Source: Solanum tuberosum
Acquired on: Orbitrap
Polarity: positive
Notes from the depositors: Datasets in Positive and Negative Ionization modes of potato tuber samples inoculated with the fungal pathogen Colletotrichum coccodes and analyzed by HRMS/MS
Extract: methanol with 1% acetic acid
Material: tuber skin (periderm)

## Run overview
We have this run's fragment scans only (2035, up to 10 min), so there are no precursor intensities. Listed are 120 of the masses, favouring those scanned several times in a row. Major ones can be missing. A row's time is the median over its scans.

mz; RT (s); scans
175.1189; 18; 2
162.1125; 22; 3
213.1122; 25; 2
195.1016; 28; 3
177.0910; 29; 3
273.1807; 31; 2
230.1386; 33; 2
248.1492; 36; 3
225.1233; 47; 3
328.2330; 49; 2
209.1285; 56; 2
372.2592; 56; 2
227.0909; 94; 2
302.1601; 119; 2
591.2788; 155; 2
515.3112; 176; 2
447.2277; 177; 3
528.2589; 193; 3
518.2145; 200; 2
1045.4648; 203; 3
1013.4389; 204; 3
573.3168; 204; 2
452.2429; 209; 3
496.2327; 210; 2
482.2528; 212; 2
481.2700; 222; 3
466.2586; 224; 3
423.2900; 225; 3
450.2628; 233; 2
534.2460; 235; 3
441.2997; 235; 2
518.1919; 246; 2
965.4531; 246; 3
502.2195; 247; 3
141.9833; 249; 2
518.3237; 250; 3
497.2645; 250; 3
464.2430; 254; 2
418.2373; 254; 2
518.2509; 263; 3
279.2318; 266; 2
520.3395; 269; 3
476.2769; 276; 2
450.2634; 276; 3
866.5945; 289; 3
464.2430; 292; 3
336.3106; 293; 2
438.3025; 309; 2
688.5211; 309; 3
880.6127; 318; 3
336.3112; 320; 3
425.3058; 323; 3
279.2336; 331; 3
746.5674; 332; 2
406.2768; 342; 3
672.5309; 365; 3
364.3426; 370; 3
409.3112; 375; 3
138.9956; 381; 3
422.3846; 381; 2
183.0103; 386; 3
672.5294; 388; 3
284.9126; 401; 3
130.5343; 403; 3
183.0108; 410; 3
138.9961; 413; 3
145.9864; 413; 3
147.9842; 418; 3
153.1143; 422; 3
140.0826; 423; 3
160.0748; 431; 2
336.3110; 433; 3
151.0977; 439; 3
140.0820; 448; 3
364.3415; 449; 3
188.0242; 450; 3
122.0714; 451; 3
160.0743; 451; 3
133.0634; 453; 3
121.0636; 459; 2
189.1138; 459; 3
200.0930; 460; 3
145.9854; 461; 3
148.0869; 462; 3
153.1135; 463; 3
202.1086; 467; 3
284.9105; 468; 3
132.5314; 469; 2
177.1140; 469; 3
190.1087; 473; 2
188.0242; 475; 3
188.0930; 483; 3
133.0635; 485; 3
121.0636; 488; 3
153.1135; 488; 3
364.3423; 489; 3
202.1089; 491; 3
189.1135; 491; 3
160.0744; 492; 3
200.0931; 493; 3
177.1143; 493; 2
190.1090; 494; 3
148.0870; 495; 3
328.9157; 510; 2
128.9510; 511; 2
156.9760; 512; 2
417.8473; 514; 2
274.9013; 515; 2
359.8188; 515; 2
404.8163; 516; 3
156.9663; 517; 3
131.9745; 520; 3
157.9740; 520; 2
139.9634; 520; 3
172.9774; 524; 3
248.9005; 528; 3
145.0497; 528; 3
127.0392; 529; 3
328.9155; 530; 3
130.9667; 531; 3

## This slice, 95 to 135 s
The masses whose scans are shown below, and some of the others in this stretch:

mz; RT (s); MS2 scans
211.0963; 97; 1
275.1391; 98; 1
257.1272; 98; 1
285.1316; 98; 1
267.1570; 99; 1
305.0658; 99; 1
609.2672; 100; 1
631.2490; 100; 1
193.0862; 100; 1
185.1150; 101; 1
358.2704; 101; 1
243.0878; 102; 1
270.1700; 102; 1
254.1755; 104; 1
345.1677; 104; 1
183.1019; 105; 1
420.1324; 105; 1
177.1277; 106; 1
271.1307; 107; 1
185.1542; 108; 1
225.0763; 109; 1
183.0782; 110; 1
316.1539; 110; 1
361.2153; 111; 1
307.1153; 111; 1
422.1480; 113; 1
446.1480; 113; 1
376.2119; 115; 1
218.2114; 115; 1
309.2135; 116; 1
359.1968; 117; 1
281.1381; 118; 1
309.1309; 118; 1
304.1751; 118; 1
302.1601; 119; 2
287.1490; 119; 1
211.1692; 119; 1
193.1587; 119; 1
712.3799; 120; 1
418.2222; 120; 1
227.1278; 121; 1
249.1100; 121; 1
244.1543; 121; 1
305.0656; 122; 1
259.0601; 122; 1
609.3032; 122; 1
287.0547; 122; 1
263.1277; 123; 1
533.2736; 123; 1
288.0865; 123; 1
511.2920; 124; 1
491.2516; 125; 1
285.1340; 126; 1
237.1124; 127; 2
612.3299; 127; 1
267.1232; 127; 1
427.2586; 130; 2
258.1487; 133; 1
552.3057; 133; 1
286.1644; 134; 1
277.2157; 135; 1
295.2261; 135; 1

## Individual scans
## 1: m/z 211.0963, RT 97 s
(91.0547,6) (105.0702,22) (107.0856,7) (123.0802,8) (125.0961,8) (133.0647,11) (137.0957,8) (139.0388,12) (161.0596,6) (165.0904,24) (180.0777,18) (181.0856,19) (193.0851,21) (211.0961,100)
Likely formula C11H14O4 ([M+H]+, ion C11H15O4+). Likely class: Pyrans.
Peak formulas, by exact mass: 91.0547 C7H7+ (C4H8O4 lost); 105.0702 C8H9+ (C3H6O4 lost); 107.0856 C8H11+ (C3H4O4 lost); 123.0802 C8H11O+ (C3H4O3 lost); 125.0961 C8H13O+ (C3H2O3 lost); 133.0647 C9H9O+ (C2H6O3 lost); 137.0957 C9H13O+ (C2H2O3 lost); 139.0388 C7H7O3+ (C4H8O lost); 161.0596 C10H9O2+; 180.0777 C10H12O3+•; 181.0856 C10H13O3+ (CH2O lost); 211.0961 C11H15O4+ (precursor)

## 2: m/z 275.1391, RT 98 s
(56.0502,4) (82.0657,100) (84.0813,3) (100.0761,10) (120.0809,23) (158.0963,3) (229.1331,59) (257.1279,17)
Likely formula C15H18N2O3 ([M+H]+, ion C15H19N2O3+). Likely class: Carboxylic acids and derivatives.
Peak formulas, by exact mass: 82.0657 C5H8N+ (C10H11NO3 lost); 100.0761 C5H10NO+ (C10H9NO2 lost); 120.0809 C8H10N+ (C7H9NO3 lost)

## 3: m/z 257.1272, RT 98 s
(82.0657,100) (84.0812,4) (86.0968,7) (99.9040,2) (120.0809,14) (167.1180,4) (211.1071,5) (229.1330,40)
The ion is C15H17N2O2+. Likely class: Carboxylic acids and derivatives.
Peak formulas, by exact mass: 82.0657 C5H8N+ (C10H9NO2 lost); 84.0812 C5H10N+ (C10H7NO2 lost); 86.0968 C5H12N+ (C10H5NO2 lost); 120.0809 C8H10N+ (C7H7NO2 lost)

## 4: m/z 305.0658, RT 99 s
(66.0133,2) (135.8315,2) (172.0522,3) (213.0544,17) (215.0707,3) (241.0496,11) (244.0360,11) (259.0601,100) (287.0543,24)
Likely formula C15H12O7 ([M+H]+, ion C15H13O7+).
Peak formulas, by exact mass: 213.0544 C13H9O3+ (C2H4O4 lost); 241.0496 C14H9O4+ (CH2O2 + H2O lost); 259.0601 C14H11O5+ (CH2O2 lost)

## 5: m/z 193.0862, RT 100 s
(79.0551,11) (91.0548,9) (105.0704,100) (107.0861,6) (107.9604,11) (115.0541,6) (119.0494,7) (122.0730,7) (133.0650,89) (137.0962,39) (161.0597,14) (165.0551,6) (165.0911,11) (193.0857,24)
Elutes with scan 1, and together they fit one molecule, C11H14O4, as [M+H]+ there and [M+H-H2O]+ here. The ion is then C11H13O3+.
Peak formulas, by exact mass: 79.0551 C6H7+ (C5H6O3 lost); 91.0548 C7H7+ (C4H6O3 lost); 105.0704 C8H9+ (C3H4O3 lost); 107.0861 C8H11+ (C3H2O3 lost); 115.0541 C9H7+ (C2H6O3 lost); 119.0494 C8H7O+ (C3H6O2 lost); 133.0650 C9H9O+ (C2H4O2 lost); 137.0962 C9H13O+ (C2O2 lost); 161.0597 C10H9O2+ (CH4O lost); 165.0551 C9H9O3+ (C2H4 lost); 165.0911 C10H13O2+ (CO lost); 193.0857 C11H13O3+ (precursor)

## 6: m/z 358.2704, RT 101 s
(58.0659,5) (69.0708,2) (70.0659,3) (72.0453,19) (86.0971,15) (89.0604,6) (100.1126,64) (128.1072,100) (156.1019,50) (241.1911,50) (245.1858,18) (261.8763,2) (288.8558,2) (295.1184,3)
Likely formula C18H35N3O4 ([M+H]+, ion C18H36N3O4+). Likely class: Carboxylic acids and derivatives.
Peak formulas, by exact mass: 58.0659 C3H8N+; 72.0453 C3H6NO+; 86.0971 C5H12N+; 100.1126 C6H14N+; 128.1072 C7H14NO+; 156.1019 C8H14NO2+; 241.1911 C13H25N2O2+ (C5H11NO2 lost); 245.1858 C12H25N2O3+ (C6H11NO lost)

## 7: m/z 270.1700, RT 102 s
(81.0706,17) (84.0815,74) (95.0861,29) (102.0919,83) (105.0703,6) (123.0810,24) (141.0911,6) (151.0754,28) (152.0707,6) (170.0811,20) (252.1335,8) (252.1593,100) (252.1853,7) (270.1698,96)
Likely formula C14H23NO4 ([M+H]+, ion C14H24NO4+).
Peak formulas, by exact mass: 81.0706 C6H9+ (C8H15NO4 lost); 84.0815 C5H10N+ (C9H14O4 lost); 95.0861 C7H11+ (C7H13NO4 lost); 102.0919 C5H12NO+ (C9H12O3 lost); 105.0703 C8H9+ (C6H15NO4 lost); 123.0810 C8H11O+ (C6H13NO3 lost); 141.0911 C8H13O2+ (C6H11NO2 lost); 151.0754 C9H11O2+ (C5H13NO2 lost); 152.0707 C8H10NO2+ (C6H14O2 lost); 170.0811 C8H12NO3+ (C6H12O lost); 252.1593 C14H22NO3+ (H2O lost); 270.1698 C14H24NO4+ (precursor)

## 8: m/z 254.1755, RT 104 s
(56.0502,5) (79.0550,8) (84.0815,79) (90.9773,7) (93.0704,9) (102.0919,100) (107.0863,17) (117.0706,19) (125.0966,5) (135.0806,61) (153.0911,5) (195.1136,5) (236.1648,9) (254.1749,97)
Likely formula C14H23NO3 ([M+H]+, ion C14H24NO3+).
Peak formulas, by exact mass: 56.0502 C3H6N+ (C11H18O3 lost); 79.0550 C6H7+ (C8H17NO3 lost); 84.0815 C5H10N+ (C9H14O3 lost); 93.0704 C7H9+ (C7H15NO3 lost); 102.0919 C5H12NO+ (C9H12O2 lost); 107.0863 C8H11+ (C6H13NO3 lost); 117.0706 C9H9+; 125.0966 C8H13O+ (C6H11NO2 lost); 135.0806 C9H11O+ (C5H13NO2 lost); 153.0911 C9H13O2+ (C5H11NO lost); 236.1648 C14H22NO2+ (H2O lost); 254.1749 C14H24NO3+ (precursor)

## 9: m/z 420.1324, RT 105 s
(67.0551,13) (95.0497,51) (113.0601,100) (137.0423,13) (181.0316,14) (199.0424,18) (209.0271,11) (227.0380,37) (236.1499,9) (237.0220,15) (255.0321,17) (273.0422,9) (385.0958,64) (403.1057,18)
Losses from the precursor: NH3 to 403.1057, H2O + NH3 to 385.0958. Fragments with one fitting formula: 113.0601 C6H9O2+, 95.0497 C6H7O+.

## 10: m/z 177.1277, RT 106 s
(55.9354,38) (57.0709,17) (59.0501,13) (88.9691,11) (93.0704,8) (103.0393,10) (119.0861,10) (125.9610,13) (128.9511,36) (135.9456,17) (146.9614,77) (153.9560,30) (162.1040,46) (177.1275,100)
The ion is C12H17O+. This scan alone may not settle the call. Some main peaks are unassigned, so the spectrum may be mixed.

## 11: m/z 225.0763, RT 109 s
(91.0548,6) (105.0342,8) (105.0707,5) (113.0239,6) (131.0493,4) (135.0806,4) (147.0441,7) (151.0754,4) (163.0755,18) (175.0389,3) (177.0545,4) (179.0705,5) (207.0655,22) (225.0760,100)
Likely formula C11H12O5 ([M+H]+, ion C11H13O5+).
Peak formulas, by exact mass: 91.0548 C7H7+ (C4H6O5 lost); 105.0342 C7H5O+ (C4H8O4 lost); 105.0707 C8H9+ (C3H4O5 lost); 113.0239 C5H5O3+ (C6H8O2 lost); 131.0493 C9H7O+ (C2H6O4 lost); 135.0806 C9H11O+ (C2H2O4 lost); 147.0441 C9H7O2+ (C2H6O3 lost); 151.0754 C9H11O2+ (C2H2O3 lost); 163.0755 C10H11O2+ (CH2O3 lost); 175.0389 C10H7O3+; 177.0545 C10H9O3+ (CH4O2 lost); 179.0705 C10H11O3+ (CH2O2 lost); 207.0655 C11H11O4+ (H2O lost); 225.0760 C11H13O5+ (precursor)
Ranked candidates for C11H12O5 [M+H]+: Multiforisin A, CC=Cc1oc(=O)c(CO)c(OC)c1C=O (0.27); Erinaceolactone F, COc1cc2c(c(O)c1CCO)COC2=O (0.13); not listed (0.60)

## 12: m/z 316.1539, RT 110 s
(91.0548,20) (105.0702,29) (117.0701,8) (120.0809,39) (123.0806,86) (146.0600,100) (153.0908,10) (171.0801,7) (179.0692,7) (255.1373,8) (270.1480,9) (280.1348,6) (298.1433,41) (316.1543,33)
The ion is C18H22NO4+.
Peak formulas, by exact mass: 91.0548 C7H7+; 105.0702 C8H9+; 117.0701 C9H9+ (C9H13NO4 lost); 120.0809 C8H10N+ (C10H12O4 lost); 123.0806 C8H11O+ (C10H11NO3 lost); 146.0600 C9H8NO+ (C9H14O3 lost); 153.0908 C9H13O2+ (C9H9NO2 lost); 171.0801 C12H11O+ (C6H11NO3 lost); 280.1348 C18H18NO2+ (2 H2O lost); 298.1433 C18H20NO3+ (H2O lost); 316.1543 C18H22NO4+ (precursor)

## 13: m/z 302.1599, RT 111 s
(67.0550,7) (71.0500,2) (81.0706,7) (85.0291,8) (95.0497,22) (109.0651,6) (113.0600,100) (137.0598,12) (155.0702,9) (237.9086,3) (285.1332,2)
Likely formula C14H20O6 ([M+NH4]+, ion C14H24NO6+).
Peak formulas, by exact mass: 67.0550 C5H7+; 81.0706 C6H9+; 85.0291 C4H5O2+; 95.0497 C6H7O+; 109.0651 C7H9O+ (C7H15NO5 lost); 113.0600 C6H9O2+ (C8H15NO4 lost); 137.0598 C8H9O2+ (C6H15NO4 lost); 155.0702 C8H11O3+ (C6H13NO3 lost)
Ranked candidates for C14H20O6 [M+NH4]+: 10-epi-colletodiol, CC1CC=CC(=O)OC(C)CC(O)C(O)C=CC(=O)O1 (0.21); Clonostachydiol, CC1CCC(O)C=CC(=O)OC(C)C(O)C=CC(=O)O1 (0.05); not listed (0.74)

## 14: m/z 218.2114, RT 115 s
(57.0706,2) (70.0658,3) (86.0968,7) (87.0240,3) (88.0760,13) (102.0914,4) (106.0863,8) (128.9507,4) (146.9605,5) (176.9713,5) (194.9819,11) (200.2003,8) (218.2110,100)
The ion is C12H28NO2+. Likely class: Fatty Acyls.
Peak formulas, by exact mass: 57.0706 C4H9+ (C8H19NO2 lost); 218.2110 C12H28NO2+ (precursor)

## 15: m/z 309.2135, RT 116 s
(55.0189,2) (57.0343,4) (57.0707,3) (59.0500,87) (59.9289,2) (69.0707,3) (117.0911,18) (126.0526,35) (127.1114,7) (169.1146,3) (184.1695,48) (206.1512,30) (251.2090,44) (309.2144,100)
Fragments with one fitting formula: 117.0911 C6H13O2+, 57.0343 C3H5O+.

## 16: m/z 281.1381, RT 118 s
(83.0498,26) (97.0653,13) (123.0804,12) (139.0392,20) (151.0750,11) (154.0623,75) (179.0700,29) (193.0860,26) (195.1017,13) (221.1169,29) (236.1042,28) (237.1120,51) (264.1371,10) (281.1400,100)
The ion is C15H21O5+.
Peak formulas, by exact mass: 83.0498 C5H7O+ (C10H14O4 lost); 97.0653 C6H9O+ (C9H12O4 lost); 123.0804 C8H11O+ (C7H10O4 lost); 139.0392 C7H7O3+ (C8H14O2 lost); 151.0750 C9H11O2+ (C6H10O3 lost); 154.0623 C8H10O3+•; 179.0700 C10H11O3+ (C5H10O2 lost); 193.0860 C11H13O3+ (C4H8O2 lost); 195.1017 C11H15O3+ (C4H6O2 lost); 221.1169 C13H17O3+ (C2H4O2 lost); 236.1042 C13H16O4+•; 237.1120 C13H17O4+ (C2H4O lost); 264.1371 C15H20O4+•; 281.1400 C15H21O5+ (precursor)

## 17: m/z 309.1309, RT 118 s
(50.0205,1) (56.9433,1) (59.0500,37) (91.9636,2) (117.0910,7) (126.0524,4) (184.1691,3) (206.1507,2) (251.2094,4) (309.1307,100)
Likely formula C14H22O6 ([M+Na]+, ion C14H22NaO6+). Another ion of the same compound would help confirm this.
Peak formulas, by exact mass: 59.0500 C3H7O+; 117.0910 C6H13O2+ (C8H9NaO4 lost); 309.1307 C14H22NaO6+ (precursor)

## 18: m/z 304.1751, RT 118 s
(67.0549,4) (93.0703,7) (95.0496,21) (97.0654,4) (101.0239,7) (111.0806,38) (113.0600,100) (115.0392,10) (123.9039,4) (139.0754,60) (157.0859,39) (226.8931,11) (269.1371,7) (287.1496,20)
Elutes with scan 17, and together they fit one molecule, C14H22O6, as [M+Na]+ there and [M+NH4]+ here. So this ion is probably C14H26NO6+.
Peak formulas, by exact mass: 67.0549 C5H7+; 93.0703 C7H9+; 95.0496 C6H7O+; 101.0239 C4H5O3+; 111.0806 C7H11O+ (C7H15NO5 lost); 113.0600 C6H9O2+ (C8H17NO4 lost); 115.0392 C5H7O3+ (C9H19NO3 lost); 139.0754 C8H11O2+ (C6H15NO4 lost); 157.0859 C8H13O3+ (C6H13NO3 lost); 287.1496 C14H23O6+ (NH3 lost)
Ranked candidates for C14H22O6 [M+NH4]+: 9,10-dihydro-(6R,11R,12R,14R)-colletodiol, CC1CC(O)C(O)CCC(=O)OC(C)CC=CC(=O)O1 (0.25); 1-(5-oxooxolan-2-yl)ethyl (E)-4,7-dihydroxyoct-2-enoate, CC(O)CCC(O)C=CC(=O)OC(C)C1CCC(=O)O1 (0.18); Acremodiol, CC1CCC(O)C=CC(=O)OC(C)C(O)CCC(=O)O1 (0.14); CC(O)CC=CC(=O)OC(C)CC(O)CC=CC(=O)O (0.05); CC(O)CCC(O)C=CC(=O)OC(C)CC=CC(=O)O (in silico) (0.05); not listed (0.33)

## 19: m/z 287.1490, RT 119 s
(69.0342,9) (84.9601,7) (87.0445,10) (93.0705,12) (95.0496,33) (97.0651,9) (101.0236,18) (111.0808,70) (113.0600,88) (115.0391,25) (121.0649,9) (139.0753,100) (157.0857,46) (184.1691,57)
Appears at about the same time as scan 17, and the two masses fit one molecule, C14H22O6, as [M+Na]+ there and [M+H]+ here. The ion is then C14H23O6+.
Peak formulas, by exact mass: 69.0342 C4H5O+; 87.0445 C4H7O2+; 93.0705 C7H9+ (C7H14O6 lost); 95.0496 C6H7O+ (C8H16O5 lost); 97.0651 C6H9O+ (C8H14O5 lost); 101.0236 C4H5O3+ (C10H18O3 lost); 111.0808 C7H11O+ (C7H12O5 lost); 113.0600 C6H9O2+ (C8H14O4 lost); 115.0391 C5H7O3+ (C9H16O3 lost); 121.0649 C8H9O+ (C6H14O5 lost); 139.0753 C8H11O2+ (C6H12O4 lost); 157.0857 C8H13O3+ (C6H10O3 lost)
Ranked candidates for C14H22O6 [M+H]+: Acremodiol, CC1CCC(O)C=CC(=O)OC(C)C(O)CCC(=O)O1 (0.18); 9,10-dihydro-(6R,11R,12R,14R)-colletodiol, CC1CC(O)C(O)CCC(=O)OC(C)CC=CC(=O)O1 (0.07); 1-(5-oxooxolan-2-yl)ethyl (E)-4,7-dihydroxyoct-2-enoate, CC(O)CCC(O)C=CC(=O)OC(C)C1CCC(=O)O1 (0.04); not listed (0.71)

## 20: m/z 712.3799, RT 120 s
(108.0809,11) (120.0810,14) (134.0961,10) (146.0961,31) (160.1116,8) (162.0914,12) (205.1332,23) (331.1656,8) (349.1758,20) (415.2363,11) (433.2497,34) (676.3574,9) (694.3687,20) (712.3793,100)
Fragments with one fitting formula: 134.0961 C9H12N+, 120.0810 C8H10N+, 108.0809 C7H10N+.

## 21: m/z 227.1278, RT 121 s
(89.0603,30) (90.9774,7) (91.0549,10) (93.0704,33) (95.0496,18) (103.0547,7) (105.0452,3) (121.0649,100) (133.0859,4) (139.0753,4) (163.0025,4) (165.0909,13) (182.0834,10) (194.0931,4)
The ion is C12H19O4+. Likely class: Phenol ethers.
Peak formulas, by exact mass: 89.0603 C4H9O2+ (C8H10O2 lost); 91.0549 C7H7+ (C5H12O4 lost); 93.0704 C7H9+ (C5H10O4 lost); 95.0496 C6H7O+ (C6H12O3 lost); 103.0547 C8H7+; 121.0649 C8H9O+ (C4H10O3 lost); 139.0753 C8H11O2+ (C4H8O2 lost); 165.0909 C10H13O2+ (C2H6O2 lost)

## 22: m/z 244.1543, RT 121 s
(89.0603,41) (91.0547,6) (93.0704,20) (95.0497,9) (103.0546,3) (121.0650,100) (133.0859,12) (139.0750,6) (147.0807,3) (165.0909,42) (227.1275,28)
The ion is C12H22NO4+. Likely class: Phenol ethers.
Peak formulas, by exact mass: 89.0603 C4H9O2+ (C8H13NO2 lost); 91.0547 C7H7+; 93.0704 C7H9+ (C5H13NO4 lost); 95.0497 C6H7O+ (C6H15NO3 lost); 121.0650 C8H9O+; 133.0859 C6H13O3+ (C6H9NO lost); 139.0750 C8H11O2+ (C4H11NO2 lost); 165.0909 C10H13O2+; 227.1275 C12H19O4+ (NH3 lost)

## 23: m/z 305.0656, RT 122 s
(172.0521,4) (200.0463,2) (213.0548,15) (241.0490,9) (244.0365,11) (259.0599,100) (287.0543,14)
Likely formula C15H12O7 ([M+H]+, ion C15H13O7+).
Peak formulas, by exact mass: 213.0548 C13H9O3+ (C2H4O4 lost); 244.0365 C13H8O5+•; 259.0599 C14H11O5+ (CH2O2 lost)

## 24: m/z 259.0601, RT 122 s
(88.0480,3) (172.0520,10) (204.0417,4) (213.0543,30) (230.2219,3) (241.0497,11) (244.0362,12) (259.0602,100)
Likely formula C14H10O5 ([M+H]+, ion C14H11O5+).
Peak formulas, by exact mass: 172.0520 C11H8O2+•; 204.0417 C11H8O4+•; 213.0543 C13H9O3+ (CH2O2 lost); 241.0497 C14H9O4+ (H2O lost); 259.0602 C14H11O5+ (precursor)

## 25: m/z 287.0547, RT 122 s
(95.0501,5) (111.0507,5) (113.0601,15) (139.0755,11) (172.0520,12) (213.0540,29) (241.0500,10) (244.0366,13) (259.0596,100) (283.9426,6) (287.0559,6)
Appears at about the same time as scan 23, and the two masses fit one molecule, C15H12O7, as [M+H]+ there and [M+H-H2O]+ here. So this ion is probably C15H11O6+.

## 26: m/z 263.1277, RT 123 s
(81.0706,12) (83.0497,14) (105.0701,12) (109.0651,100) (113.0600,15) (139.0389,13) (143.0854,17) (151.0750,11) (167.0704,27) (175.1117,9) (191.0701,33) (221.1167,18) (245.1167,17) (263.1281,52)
The ion is C15H19O4+.
Peak formulas, by exact mass: 81.0706 C6H9+ (C9H10O4 lost); 83.0497 C5H7O+ (C10H12O3 lost); 105.0701 C8H9+ (C7H10O4 lost); 109.0651 C7H9O+ (C8H10O3 lost); 113.0600 C6H9O2+ (C9H10O2 lost); 139.0389 C7H7O3+ (C8H12O lost); 143.0854 C11H11+ (C4H8O4 lost); 151.0750 C9H11O2+ (C6H8O2 lost); 167.0704 C9H11O3+ (C6H8O lost); 175.1117 C12H15O+ (C3H4O3 lost); 191.0701 C11H11O3+ (C4H8O lost); 263.1281 C15H19O4+ (precursor)

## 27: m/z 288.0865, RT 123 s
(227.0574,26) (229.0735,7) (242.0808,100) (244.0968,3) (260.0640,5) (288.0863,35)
Likely formula C15H13NO5 ([M+H]+, ion C15H14NO5+).
Peak formulas, by exact mass: 227.0574 C13H9NO3+•; 242.0808 C14H12NO3+ (CH2O2 lost); 288.0863 C15H14NO5+ (precursor)
Ranked candidates for C15H13NO5 [M+H]+: COc1ccc(OC)c(-c2cc3[nH]c(C(=O)O)cc3o2)c1 (0.05); Phochrodine D, COc1cc(C(=O)O)c2c(c1O)OCc1ccc(C)nc1-2 (0.05); not listed (0.90)

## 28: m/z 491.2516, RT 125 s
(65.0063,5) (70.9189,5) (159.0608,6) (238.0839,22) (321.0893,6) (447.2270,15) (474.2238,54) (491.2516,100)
The ion is C27H36N2NaO5+. Another ion of the same compound would help confirm this.

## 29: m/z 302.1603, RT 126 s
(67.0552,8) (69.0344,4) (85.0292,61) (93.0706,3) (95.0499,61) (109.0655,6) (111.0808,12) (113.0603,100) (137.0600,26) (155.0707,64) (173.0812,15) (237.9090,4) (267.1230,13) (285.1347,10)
Likely formula C14H20O6 ([M+NH4]+, ion C14H24NO6+).
Peak formulas, by exact mass: 67.0552 C5H7+; 69.0344 C4H5O+; 85.0292 C4H5O2+; 95.0499 C6H7O+; 109.0655 C7H9O+ (C7H15NO5 lost); 111.0808 C7H11O+ (C7H13NO5 lost); 113.0603 C6H9O2+ (C8H15NO4 lost); 137.0600 C8H9O2+ (C6H15NO4 lost); 155.0707 C8H11O3+ (C6H13NO3 lost); 173.0812 C8H13O4+ (C6H11NO2 lost); 267.1230 C14H19O5+ (H2O + NH3 lost); 285.1347 C14H21O6+ (NH3 lost)
Ranked candidates for C14H20O6 [M+NH4]+: 10-epi-colletodiol, CC1CC=CC(=O)OC(C)CC(O)C(O)C=CC(=O)O1 (0.21); Clonostachydiol, CC1CCC(O)C=CC(=O)OC(C)C(O)C=CC(=O)O1 (0.05); not listed (0.74)

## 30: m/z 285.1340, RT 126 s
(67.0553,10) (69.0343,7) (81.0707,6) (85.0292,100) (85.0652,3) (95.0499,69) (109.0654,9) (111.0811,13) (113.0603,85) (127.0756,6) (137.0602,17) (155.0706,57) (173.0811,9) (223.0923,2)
Likely formula C14H20O6 ([M+H]+, ion C14H21O6+).
Peak formulas, by exact mass: 67.0553 C5H7+; 69.0343 C4H5O+; 81.0707 C6H9+; 85.0292 C4H5O2+; 95.0499 C6H7O+ (C8H14O5 lost); 109.0654 C7H9O+ (C7H12O5 lost); 111.0811 C7H11O+ (C7H10O5 lost); 113.0603 C6H9O2+ (C8H12O4 lost); 127.0756 C7H11O2+ (C7H10O4 lost); 137.0602 C8H9O2+ (C6H12O4 lost); 155.0706 C8H11O3+ (C6H10O3 lost); 173.0811 C8H13O4+ (C6H8O2 lost)
Ranked candidates for C14H20O6 [M+H]+: 10-epi-colletodiol, CC1CC=CC(=O)OC(C)CC(O)C(O)C=CC(=O)O1 (0.34); Clonostachydiol, CC1CCC(O)C=CC(=O)OC(C)C(O)C=CC(=O)O1 (0.05); not listed (0.61)

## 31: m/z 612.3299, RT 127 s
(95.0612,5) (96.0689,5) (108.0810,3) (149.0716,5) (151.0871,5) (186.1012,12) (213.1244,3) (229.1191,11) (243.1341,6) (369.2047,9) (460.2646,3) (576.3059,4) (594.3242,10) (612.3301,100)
Fragments with one fitting formula: 151.0871 C8H11N2O+, 108.0810 C7H10N+, 95.0612 C5H7N2+.

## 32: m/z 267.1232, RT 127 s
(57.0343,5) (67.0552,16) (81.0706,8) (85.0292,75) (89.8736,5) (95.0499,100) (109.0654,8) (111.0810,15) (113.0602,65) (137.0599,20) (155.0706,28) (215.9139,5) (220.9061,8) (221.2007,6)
Appears at about the same time as scan 30, and the two masses fit one molecule, C14H20O6, as [M+H]+ there and [M+H-H2O]+ here. The ion is then C14H19O5+.
Peak formulas, by exact mass: 57.0343 C3H5O+; 67.0552 C5H7+; 81.0706 C6H9+ (C8H10O5 lost); 85.0292 C4H5O2+ (C10H14O3 lost); 95.0499 C6H7O+ (C8H12O4 lost); 109.0654 C7H9O+ (C7H10O4 lost); 111.0810 C7H11O+ (C7H8O4 lost); 113.0602 C6H9O2+ (C8H10O3 lost); 137.0599 C8H9O2+ (C6H10O3 lost); 155.0706 C8H11O3+ (C6H8O2 lost)

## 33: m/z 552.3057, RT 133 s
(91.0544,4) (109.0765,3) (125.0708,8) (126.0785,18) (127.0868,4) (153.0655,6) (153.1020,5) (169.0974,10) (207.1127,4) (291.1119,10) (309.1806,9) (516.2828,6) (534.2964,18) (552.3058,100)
Losses from the precursor: H2O to 534.2964. Fragments with one fitting formula: 169.0974 C8H13N2O2+, 127.0868 C6H11N2O+, 109.0765 C6H9N2+, 91.0544 C7H7+.

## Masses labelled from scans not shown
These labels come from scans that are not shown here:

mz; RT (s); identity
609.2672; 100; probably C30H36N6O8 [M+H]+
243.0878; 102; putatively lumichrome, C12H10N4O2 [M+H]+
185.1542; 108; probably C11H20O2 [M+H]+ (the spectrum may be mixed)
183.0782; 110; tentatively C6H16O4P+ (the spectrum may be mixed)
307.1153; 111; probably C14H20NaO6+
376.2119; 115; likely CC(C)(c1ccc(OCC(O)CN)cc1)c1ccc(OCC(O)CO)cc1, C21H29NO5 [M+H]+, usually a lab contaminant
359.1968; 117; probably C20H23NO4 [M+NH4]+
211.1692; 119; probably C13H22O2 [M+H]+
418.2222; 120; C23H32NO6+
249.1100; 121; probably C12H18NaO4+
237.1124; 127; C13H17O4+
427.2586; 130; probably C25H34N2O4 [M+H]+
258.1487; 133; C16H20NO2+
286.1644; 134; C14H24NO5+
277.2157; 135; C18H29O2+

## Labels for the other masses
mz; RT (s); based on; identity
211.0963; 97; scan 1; probably C11H14O4 [M+H]+
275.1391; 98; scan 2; probably C15H18N2O3 [M+H]+
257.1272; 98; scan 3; C15H17N2O2+
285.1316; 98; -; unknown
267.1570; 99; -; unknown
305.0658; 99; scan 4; probably C15H12O7 [M+H]+
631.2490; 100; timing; probably [M+Na]+ of the molecule that gives 609.2672 (C30H36N6O8)
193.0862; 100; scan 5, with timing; probably [M+H-H2O]+ of the molecule that gives 211.0963 (C11H14O4)
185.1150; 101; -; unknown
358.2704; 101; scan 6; probably C18H35N3O4 [M+H]+
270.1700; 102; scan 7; probably C14H23NO4 [M+H]+
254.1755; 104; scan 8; probably C14H23NO3 [M+H]+
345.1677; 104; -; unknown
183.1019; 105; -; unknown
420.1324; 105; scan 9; unknown
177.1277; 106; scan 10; probably C12H17O+ (the spectrum may be mixed)
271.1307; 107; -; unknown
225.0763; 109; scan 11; probably C11H12O5 [M+H]+
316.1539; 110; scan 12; C18H22NO4+
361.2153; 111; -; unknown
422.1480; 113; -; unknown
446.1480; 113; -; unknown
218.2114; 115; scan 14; C12H28NO2+
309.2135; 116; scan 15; unknown
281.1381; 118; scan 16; C15H21O5+
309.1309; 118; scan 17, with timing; probably [M+Na]+ of the molecule that gives 287.1490 (C14H22O6)
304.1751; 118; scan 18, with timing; probably [M+NH4]+ of the molecule that gives 287.1490 (C14H22O6)
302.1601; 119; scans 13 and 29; probably C14H20O6 [M+NH4]+
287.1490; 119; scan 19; probably C14H22O6 [M+H]+
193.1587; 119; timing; probably [M+H-H2O]+ of the molecule that gives 211.1692 (C13H22O2)
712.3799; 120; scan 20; unknown
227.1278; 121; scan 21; C12H19O4+
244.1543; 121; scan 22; C12H22NO4+
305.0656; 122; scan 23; probably C15H12O7 [M+H]+
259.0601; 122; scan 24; probably C14H10O5 [M+H]+
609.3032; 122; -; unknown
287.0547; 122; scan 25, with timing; probably [M+H-H2O]+ of the molecule that gives 305.0656 (C15H12O7)
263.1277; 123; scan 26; C15H19O4+
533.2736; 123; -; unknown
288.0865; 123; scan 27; probably C15H13NO5 [M+H]+
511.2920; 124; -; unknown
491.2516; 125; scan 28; probably C27H36N2NaO5+
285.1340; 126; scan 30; probably C14H20O6 [M+H]+
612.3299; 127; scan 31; unknown
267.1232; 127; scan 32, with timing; probably [M+H-H2O]+ of the molecule that gives 285.1340 (C14H20O6)
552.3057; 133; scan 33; unknown
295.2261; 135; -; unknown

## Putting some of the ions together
- At 97 s, 2 masses probably come from one molecule, C11H14O4: 211.0963 [M+H]+ and 193.0862 [M+H-H2O]+.
- At 100 s, 2 masses probably come from one molecule, C30H36N6O8: 609.2672 [M+H]+ and 631.2490 [M+Na]+.
- At 119 s, 3 masses probably come from one molecule, C14H22O6: 287.1490 [M+H]+, 309.1309 [M+Na]+ and 304.1751 [M+NH4]+.
- At 119 s, 2 masses probably come from one molecule, C13H22O2: 211.1692 [M+H]+ and 193.1587 [M+H-H2O]+.
- At 122 s, 2 masses probably come from one molecule, C15H12O7: 305.0656 [M+H]+ and 287.0547 [M+H-H2O]+.
- At 126 s, 2 masses probably come from one molecule, C14H20O6: 285.1340 [M+H]+ and 267.1232 [M+H-H2O]+.